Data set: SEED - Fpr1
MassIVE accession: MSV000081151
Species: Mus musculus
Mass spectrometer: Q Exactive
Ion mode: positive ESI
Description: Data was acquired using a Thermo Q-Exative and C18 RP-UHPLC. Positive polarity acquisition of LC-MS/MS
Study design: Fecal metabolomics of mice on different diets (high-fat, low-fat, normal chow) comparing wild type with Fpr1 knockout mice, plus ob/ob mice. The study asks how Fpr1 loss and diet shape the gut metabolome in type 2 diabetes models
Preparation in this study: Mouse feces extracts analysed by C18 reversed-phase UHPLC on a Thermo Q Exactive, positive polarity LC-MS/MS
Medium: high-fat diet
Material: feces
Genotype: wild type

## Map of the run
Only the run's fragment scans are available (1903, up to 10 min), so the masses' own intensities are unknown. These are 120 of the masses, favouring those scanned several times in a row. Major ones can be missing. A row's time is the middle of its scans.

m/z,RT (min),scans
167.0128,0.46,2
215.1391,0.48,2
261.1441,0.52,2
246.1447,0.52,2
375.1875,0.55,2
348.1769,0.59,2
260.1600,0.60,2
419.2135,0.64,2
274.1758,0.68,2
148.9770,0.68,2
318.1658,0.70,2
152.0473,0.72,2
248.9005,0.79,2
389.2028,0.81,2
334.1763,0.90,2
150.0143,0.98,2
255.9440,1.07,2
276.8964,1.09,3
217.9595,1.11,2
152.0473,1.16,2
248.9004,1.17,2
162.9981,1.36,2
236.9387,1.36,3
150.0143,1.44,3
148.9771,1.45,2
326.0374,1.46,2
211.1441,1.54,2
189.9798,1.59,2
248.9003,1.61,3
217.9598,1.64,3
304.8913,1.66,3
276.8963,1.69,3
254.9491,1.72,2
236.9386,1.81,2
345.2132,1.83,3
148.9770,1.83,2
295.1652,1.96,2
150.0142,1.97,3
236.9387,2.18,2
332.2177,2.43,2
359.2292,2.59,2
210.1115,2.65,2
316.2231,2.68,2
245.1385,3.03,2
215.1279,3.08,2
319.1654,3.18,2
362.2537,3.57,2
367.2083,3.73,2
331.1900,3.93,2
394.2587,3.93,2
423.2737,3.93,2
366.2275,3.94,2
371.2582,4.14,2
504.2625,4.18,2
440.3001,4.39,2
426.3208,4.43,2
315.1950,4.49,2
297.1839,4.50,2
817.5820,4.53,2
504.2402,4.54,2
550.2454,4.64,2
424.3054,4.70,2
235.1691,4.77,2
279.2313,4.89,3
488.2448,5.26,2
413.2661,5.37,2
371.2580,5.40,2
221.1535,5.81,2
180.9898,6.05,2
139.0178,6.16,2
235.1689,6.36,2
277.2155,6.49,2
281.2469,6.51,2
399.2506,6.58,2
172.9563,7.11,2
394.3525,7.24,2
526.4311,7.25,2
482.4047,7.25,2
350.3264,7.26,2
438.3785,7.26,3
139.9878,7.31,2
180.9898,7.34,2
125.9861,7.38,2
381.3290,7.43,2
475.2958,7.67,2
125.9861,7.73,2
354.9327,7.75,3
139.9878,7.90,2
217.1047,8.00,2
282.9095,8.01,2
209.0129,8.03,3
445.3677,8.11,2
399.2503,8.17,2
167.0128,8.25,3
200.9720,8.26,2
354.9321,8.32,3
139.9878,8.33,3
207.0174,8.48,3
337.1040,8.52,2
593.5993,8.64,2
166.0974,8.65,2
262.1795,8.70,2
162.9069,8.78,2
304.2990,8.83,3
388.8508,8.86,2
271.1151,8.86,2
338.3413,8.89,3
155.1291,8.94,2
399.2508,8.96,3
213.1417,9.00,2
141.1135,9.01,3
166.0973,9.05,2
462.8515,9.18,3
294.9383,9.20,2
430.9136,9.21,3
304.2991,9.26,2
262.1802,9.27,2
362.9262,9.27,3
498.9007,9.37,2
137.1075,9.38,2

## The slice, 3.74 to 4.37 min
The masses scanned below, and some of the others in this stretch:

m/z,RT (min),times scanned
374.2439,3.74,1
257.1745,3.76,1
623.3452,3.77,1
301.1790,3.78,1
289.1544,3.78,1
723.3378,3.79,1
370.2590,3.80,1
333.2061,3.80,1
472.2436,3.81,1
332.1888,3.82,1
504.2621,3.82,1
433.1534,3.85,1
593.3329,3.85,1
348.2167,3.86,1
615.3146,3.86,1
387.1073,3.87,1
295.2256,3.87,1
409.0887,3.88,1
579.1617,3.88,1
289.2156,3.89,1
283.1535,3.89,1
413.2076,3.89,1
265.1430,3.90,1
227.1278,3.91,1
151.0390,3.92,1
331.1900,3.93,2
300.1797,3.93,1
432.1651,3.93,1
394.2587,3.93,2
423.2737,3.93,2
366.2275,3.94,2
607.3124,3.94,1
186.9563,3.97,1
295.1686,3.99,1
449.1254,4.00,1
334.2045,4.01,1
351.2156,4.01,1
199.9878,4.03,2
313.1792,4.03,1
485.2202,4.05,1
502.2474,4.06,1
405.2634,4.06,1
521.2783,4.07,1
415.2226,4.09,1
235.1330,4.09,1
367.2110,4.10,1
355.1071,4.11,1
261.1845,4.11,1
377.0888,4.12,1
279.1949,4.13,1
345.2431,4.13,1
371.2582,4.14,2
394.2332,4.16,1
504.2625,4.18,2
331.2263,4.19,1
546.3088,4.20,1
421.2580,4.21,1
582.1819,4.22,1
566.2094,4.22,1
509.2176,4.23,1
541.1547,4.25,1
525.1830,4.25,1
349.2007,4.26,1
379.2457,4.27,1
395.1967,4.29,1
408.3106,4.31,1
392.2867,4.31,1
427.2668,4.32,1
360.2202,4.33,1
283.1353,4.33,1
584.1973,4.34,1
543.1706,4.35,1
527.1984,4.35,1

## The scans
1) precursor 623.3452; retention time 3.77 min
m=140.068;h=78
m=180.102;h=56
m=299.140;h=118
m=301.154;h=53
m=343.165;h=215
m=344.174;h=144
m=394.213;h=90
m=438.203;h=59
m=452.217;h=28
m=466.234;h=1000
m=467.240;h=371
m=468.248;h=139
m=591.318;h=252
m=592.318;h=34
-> Mass differences fit CH4O to 591.318. Ion formula probably C34H47N4O7+.

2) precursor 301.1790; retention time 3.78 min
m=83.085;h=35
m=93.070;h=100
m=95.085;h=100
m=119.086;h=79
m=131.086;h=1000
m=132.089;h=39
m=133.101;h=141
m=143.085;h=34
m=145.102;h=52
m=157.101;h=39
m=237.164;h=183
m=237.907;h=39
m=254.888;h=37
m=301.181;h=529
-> Formula only (level 4): ion C19H25O3+; adduct uncertain.

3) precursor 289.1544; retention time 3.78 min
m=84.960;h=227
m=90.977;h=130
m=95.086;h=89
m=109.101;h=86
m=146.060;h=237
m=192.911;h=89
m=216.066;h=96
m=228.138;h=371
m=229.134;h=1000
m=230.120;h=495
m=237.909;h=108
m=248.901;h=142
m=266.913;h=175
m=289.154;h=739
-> Mass differences fit C2H4O2 to 229.134. Ion formula probably C16H21N2O3+. This spectrum alone may not be enough to confirm it.

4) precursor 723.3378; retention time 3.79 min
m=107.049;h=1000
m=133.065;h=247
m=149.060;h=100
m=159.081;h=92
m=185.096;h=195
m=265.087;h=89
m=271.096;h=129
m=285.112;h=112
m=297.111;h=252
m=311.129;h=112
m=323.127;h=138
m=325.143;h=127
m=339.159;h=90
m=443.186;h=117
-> Low-mass fragments fit 107.049 C7H7O+. Tentative formulas, best first: C40H51O12+ 0.62. Top candidate: [M+H]+ of C40H50O12.

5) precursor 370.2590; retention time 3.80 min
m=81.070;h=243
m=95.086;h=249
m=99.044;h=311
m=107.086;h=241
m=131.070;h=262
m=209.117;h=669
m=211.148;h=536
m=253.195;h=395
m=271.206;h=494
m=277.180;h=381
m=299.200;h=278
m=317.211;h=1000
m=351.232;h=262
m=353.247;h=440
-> C20H36NO5+; most likely C20H32O5 as [M+NH4]+. No structure assigned.

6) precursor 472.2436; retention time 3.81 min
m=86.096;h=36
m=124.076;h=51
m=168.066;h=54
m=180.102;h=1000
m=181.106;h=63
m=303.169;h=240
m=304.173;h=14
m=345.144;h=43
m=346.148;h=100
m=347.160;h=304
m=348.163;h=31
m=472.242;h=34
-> Low-mass fragments fit 168.066 C8H10NO3+, 124.076 C7H10NO+. Tentative formulas, best first: C25H34N3O6+ 0.44.

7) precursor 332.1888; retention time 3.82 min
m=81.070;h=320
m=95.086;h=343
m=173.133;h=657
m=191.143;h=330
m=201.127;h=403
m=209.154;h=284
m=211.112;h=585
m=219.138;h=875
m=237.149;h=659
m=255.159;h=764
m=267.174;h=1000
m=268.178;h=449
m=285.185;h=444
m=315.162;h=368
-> Mass differences fit NH3 to 315.162. Ion formula probably C16H30NO4S+. A better scan would help confirm this.

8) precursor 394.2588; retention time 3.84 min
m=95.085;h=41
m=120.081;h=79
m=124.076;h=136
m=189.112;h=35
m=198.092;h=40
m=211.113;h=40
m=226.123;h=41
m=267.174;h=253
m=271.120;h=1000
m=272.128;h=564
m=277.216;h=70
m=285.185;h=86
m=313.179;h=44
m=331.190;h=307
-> C22H36NO5+; most likely C22H32O5 as [M+NH4]+. No structure assigned. Some main peaks are unassigned, so the spectrum may be mixed.

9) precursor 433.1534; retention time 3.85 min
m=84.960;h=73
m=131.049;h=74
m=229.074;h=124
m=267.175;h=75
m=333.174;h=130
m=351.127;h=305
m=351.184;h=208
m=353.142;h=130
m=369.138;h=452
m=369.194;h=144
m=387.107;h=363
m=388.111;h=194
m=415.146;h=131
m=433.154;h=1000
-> Mass differences fit CH2O2 + H2O to 369.138.

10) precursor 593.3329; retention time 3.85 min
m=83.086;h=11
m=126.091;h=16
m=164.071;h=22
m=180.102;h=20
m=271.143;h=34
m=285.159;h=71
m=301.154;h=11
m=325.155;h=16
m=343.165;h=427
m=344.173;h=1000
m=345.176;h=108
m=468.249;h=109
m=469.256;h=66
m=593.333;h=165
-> C33H45N4O6+; most likely C33H44N4O6 as [M+H]+. No structure assigned. Likely class: Tetrapyrroles and derivatives.
Possible structures for C33H44N4O6 [M+H]+ (probability):
  CCC1=C(C)C(Cc2[nH]c(C=C3N=C(CC4NC(=O)C(C)C4CC)C(C)=C3CCC(=O)O)c(CCC(=O)O)c2C)NC1=O (in silico): 0.16
  not listed: 0.84

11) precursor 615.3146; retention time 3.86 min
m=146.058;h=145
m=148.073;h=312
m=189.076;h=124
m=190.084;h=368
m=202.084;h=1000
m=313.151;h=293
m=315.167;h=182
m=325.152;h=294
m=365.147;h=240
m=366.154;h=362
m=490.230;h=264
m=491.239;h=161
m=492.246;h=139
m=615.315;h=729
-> Comes out with scan 10, and the two masses fit one molecule, C33H44N4O6, as [M+H]+ there and [M+Na]+ here. [M+Na]+ of C33H44N4O6; best candidate, uncertain: Urobilinogen, CCC1=C(C)C(Cc2[nH]c(Cc3[nH]c(CC4NC(=O)C(C)=C4CC)c(C)c3CCC(=O)O)c(CCC(=O)O)c2C)NC1=O. Likely class: Tetrapyrroles and derivatives.
Possible structures for C33H44N4O6 [M+Na]+ (probability):
  Urobilinogen, CCC1=C(C)C(Cc2[nH]c(Cc3[nH]c(CC4NC(=O)C(C)=C4CC)c(C)c3CCC(=O)O)c(CCC(=O)O)c2C)NC1=O: 0.64
  CCC1=C(C)C(Cc2[nH]c(Cc3[nH]c(CC4NC(=O)C(CC)=C4C)c(C)c3CCC(=O)O)c(CCC(=O)O)c2C)NC1=O: 0.04
  not listed: 0.32

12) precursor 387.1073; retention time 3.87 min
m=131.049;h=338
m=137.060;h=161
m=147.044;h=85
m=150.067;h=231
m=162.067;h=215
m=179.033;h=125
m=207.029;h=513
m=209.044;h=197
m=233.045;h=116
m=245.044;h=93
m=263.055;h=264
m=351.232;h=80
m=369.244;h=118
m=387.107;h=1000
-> The ion is C20H19O8+. Likely class: Coumarinolignans.

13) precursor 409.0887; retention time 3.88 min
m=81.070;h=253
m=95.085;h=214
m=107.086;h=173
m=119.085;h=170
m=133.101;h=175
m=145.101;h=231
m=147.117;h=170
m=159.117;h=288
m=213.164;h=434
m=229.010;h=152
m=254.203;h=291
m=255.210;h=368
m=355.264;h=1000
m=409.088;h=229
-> The ion is C20H18NaO8+. A better scan would help confirm this.

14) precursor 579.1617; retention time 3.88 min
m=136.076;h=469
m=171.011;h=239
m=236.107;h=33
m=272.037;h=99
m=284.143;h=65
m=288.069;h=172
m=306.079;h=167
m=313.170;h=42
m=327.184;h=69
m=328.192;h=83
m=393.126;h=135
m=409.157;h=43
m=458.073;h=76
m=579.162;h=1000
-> The ion is C30H31N2O6S2+. Likely class: Benzene and substituted derivatives.

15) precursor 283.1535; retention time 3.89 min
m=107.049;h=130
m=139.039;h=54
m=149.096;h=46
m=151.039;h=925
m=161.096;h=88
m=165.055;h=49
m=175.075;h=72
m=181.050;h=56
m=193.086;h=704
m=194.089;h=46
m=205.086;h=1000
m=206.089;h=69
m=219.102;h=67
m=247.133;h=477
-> Mass differences fit 2 H2O to 247.133. C15H23O5+; most likely C15H22O5 as [M+H]+. No structure assigned.

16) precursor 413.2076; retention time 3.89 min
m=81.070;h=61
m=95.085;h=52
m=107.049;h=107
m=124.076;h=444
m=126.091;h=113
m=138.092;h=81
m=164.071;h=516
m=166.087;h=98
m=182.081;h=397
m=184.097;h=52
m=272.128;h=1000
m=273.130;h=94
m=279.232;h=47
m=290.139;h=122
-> Ion formula probably C23H29N2O5+.

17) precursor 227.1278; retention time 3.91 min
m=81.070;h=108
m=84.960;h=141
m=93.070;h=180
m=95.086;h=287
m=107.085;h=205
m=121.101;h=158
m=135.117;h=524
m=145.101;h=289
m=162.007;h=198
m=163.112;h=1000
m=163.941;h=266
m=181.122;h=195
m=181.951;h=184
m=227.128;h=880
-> Mass differences fit CH2O2 to 181.122, CH2O2 + H2O to 163.112, C5H8O4 to 95.086, C6H10O4 to 81.070. C12H19O4+; most likely C12H18O4 as [M+H]+. No structure assigned.

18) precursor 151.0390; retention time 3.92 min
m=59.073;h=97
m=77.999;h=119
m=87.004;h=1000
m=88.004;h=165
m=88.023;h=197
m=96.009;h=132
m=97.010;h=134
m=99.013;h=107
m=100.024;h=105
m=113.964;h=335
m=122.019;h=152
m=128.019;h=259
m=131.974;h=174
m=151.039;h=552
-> The ion is C8H7O3+. Possibly formed in the source. Some main peaks are unassigned, so the spectrum may be mixed.

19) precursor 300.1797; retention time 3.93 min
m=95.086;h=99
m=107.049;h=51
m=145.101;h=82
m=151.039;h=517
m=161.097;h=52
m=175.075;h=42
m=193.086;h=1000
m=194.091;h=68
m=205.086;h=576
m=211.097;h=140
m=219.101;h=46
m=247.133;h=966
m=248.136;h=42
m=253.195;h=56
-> Appears at about the same time as scan 15, and the two masses fit one molecule, C15H22O5, as [M+H]+ there and [M+NH4]+ here. So this ion is probably C15H26NO5+.

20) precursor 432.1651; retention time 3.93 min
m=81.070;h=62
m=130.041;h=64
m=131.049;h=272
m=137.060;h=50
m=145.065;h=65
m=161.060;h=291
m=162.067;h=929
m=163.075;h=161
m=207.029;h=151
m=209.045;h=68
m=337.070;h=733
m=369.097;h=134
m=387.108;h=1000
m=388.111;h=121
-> The ion is C22H26NO8+. Likely class: Coumarinolignans.

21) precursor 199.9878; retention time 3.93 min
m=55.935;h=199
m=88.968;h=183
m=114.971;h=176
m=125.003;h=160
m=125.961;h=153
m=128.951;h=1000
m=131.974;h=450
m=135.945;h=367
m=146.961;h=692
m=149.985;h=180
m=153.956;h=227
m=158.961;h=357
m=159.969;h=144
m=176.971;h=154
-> Likely inorganic or metal-containing ion.

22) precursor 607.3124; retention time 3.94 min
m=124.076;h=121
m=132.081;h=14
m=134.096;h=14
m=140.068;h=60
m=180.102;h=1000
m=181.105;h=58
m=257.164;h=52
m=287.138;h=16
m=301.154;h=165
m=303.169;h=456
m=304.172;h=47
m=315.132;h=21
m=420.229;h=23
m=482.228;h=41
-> C33H43N4O7+; most likely C33H42N4O7 as [M+H]+. No structure assigned. Likely class: Tetrapyrroles and derivatives.

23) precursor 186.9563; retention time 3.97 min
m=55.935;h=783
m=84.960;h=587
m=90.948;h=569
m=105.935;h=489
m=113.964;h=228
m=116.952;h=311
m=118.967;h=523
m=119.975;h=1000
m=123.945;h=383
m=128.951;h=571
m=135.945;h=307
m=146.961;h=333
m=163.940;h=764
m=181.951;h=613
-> Likely inorganic or metal-containing ion.

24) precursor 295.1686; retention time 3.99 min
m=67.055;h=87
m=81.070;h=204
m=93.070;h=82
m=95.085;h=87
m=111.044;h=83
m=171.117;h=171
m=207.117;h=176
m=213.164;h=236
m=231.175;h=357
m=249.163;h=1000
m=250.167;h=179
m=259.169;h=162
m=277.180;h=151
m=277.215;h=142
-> Mass differences fit CH2O2 to 249.163. The ion is C20H23O2+. A better scan would help confirm this.

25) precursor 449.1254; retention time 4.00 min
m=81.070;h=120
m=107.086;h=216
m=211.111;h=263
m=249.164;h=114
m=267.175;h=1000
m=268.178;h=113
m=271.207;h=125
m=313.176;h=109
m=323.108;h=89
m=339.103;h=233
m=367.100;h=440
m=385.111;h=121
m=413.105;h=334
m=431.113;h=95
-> Mass differences fit 2 H2O to 413.105. Ion formula probably C21H28ClNaO5P+.

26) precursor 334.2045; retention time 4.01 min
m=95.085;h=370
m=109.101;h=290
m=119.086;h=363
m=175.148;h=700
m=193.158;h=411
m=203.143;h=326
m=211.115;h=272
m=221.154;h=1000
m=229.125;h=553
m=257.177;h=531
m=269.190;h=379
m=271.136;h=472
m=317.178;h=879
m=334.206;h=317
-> Mass differences fit NH3 to 317.178. C16H32NO4S+; most likely C16H28O4S as [M+NH4]+. No structure assigned.

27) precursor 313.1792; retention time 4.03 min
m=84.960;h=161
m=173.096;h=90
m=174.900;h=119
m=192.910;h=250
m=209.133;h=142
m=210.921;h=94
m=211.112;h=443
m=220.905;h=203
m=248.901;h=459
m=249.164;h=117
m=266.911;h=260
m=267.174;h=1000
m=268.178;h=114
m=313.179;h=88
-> Mass differences fit CH2O2 to 267.174, CH2O2 + H2O to 249.164. Ion formula probably C20H25O3+. Possibly formed in the source.

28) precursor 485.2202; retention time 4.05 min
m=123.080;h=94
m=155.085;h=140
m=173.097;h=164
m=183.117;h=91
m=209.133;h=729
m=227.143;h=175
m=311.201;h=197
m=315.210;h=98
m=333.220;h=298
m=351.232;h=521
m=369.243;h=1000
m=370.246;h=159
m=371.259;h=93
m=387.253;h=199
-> C24H37O8S+; most likely C24H36O8S as [M+H]+. No structure assigned.

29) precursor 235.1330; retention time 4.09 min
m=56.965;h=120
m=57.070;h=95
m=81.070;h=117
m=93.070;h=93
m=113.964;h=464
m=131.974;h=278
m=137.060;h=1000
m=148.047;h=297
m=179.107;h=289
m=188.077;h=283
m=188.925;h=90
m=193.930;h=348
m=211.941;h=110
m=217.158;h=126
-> The ion is C14H19O3+.

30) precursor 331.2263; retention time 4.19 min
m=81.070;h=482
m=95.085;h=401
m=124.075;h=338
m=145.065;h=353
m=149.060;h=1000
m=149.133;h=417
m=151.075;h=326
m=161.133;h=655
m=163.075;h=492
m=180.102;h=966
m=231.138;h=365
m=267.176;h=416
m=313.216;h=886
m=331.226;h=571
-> Mass differences fit H2O to 313.216. C21H31O3+; most likely C21H30O3 as [M+H]+. No structure assigned.

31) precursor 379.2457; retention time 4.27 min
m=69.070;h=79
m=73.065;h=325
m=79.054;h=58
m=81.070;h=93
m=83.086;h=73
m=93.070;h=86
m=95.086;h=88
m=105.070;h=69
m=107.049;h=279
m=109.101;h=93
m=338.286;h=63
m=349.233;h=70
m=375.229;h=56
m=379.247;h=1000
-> Low-mass fragments fit 109.101 C8H13+, 107.049 C7H7O+, 95.086 C7H11+, 81.070 C6H9+, 73.065 C4H9O+. Tentative formulas, best first: C20H36NaO5+ 0.11.

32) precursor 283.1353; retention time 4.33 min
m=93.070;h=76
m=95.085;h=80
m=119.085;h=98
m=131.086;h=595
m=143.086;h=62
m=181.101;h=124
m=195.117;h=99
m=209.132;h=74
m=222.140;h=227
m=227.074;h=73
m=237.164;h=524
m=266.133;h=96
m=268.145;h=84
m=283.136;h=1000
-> Mass differences fit C4H8 to 227.074. Low-mass fragments fit 131.086 C10H11+, 119.085 C9H11+, 95.085 C7H11+, 93.070 C7H9+.

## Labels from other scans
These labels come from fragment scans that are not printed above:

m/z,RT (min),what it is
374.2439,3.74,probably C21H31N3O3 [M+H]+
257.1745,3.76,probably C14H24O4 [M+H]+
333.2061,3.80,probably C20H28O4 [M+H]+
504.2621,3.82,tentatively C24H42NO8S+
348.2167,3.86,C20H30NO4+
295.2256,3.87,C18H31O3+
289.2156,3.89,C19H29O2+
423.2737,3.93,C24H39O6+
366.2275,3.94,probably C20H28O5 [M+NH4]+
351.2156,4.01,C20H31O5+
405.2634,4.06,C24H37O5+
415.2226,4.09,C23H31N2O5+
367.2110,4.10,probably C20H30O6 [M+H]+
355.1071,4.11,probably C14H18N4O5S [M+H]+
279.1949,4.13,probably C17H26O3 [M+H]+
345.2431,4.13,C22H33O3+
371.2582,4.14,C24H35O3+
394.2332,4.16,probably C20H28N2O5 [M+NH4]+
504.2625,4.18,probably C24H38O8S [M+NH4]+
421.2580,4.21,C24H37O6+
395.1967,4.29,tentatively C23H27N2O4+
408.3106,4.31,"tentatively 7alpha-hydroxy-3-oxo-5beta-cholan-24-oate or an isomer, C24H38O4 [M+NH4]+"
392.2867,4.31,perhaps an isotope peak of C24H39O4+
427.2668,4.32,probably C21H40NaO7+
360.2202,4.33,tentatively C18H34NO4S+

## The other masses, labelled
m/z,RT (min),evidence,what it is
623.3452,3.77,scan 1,tentatively C34H47N4O7+
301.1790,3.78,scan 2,C19H25O3+
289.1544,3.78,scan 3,tentatively C16H21N2O3+
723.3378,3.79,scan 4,not assigned
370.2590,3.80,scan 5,probably C20H32O5 [M+NH4]+
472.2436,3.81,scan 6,not assigned
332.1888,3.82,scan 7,tentatively C16H30NO4S+
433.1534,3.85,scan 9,not assigned
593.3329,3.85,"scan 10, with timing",probably [M+H]+ of the molecule that gives 615.3146 (tentatively Urobilinogen)
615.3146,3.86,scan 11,"tentatively Urobilinogen, C33H44N4O6 [M+Na]+"
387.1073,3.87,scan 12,C20H19O8+
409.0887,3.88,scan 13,probably C20H18NaO8+
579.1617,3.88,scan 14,C30H31N2O6S2+
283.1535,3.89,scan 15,probably C15H22O5 [M+H]+
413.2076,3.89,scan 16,tentatively C23H29N2O5+
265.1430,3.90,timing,probably [M+H-H2O]+ of the molecule that gives 283.1535 (C15H22O5)
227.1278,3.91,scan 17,probably C12H18O4 [M+H]+
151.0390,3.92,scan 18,probably C8H7O3+ (the spectrum may be mixed)
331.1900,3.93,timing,probably [M+H-H2O]+ of the molecule that gives 366.2275 (C20H28O5)
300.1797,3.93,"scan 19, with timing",probably [M+NH4]+ of the molecule that gives 283.1535 (C15H22O5)
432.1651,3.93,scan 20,C22H26NO8+
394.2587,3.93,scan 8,probably C22H32O5 [M+NH4]+ (the spectrum may be mixed)
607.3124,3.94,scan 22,probably C33H42N4O7 [M+H]+
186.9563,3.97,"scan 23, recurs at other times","probably an inorganic or metal-containing ion (perhaps background, or a peak's tail)"
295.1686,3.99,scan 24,probably C20H23O2+
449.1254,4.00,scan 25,tentatively C21H28ClNaO5P+
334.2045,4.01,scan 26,probably C16H28O4S [M+NH4]+
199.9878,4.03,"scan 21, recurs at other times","probably an inorganic or metal-containing ion (perhaps background, or a peak's tail)"
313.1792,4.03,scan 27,tentatively C20H25O3+
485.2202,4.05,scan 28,probably C24H36O8S [M+H]+
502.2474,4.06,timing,probably [M+NH4]+ of the molecule that gives 485.2202 (C24H36O8S)
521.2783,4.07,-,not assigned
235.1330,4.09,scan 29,probably C14H19O3+
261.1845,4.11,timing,probably [M+H-H2O]+ of the molecule that gives 279.1949 (C17H26O3)
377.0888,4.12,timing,probably [M+Na]+ of the molecule that gives 355.1071 (C14H18N4O5S)
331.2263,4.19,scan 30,probably C21H30O3 [M+H]+
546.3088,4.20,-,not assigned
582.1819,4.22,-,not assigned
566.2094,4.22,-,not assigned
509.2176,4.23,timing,probably [M+Na]+ of the molecule that gives 504.2625 (C24H38O8S)
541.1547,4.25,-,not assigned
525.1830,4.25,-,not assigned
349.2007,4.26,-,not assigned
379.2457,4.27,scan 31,not assigned
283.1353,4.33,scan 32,not assigned
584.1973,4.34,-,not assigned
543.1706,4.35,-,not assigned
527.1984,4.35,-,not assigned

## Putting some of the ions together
- At 3.86 min, 2 masses probably come from one molecule, tentatively Urobilinogen (C33H44N4O6): 615.3146 [M+Na]+ and 593.3329 [M+H]+.
- At 3.89 min, 3 masses probably come from one molecule, C15H22O5: 283.1535 [M+H]+, 300.1797 [M+NH4]+ and 265.1430 [M+H-H2O]+.
- At 3.94 min, 2 masses probably come from one molecule, C20H28O5: 366.2275 [M+NH4]+ and 331.1900 [M+H-H2O]+.
- At 4.05 min, 2 masses probably come from one molecule, C24H36O8S: 485.2202 [M+H]+ and 502.2474 [M+NH4]+.
- At 4.11 min, 2 masses probably come from one molecule, C14H18N4O5S: 355.1071 [M+H]+ and 377.0888 [M+Na]+.
- At 4.13 min, 2 masses probably come from one molecule, C17H26O3: 279.1949 [M+H]+ and 261.1845 [M+H-H2O]+.
- At 4.18 min, 2 masses probably come from one molecule, C24H38O8S: 504.2625 [M+NH4]+ and 509.2176 [M+Na]+.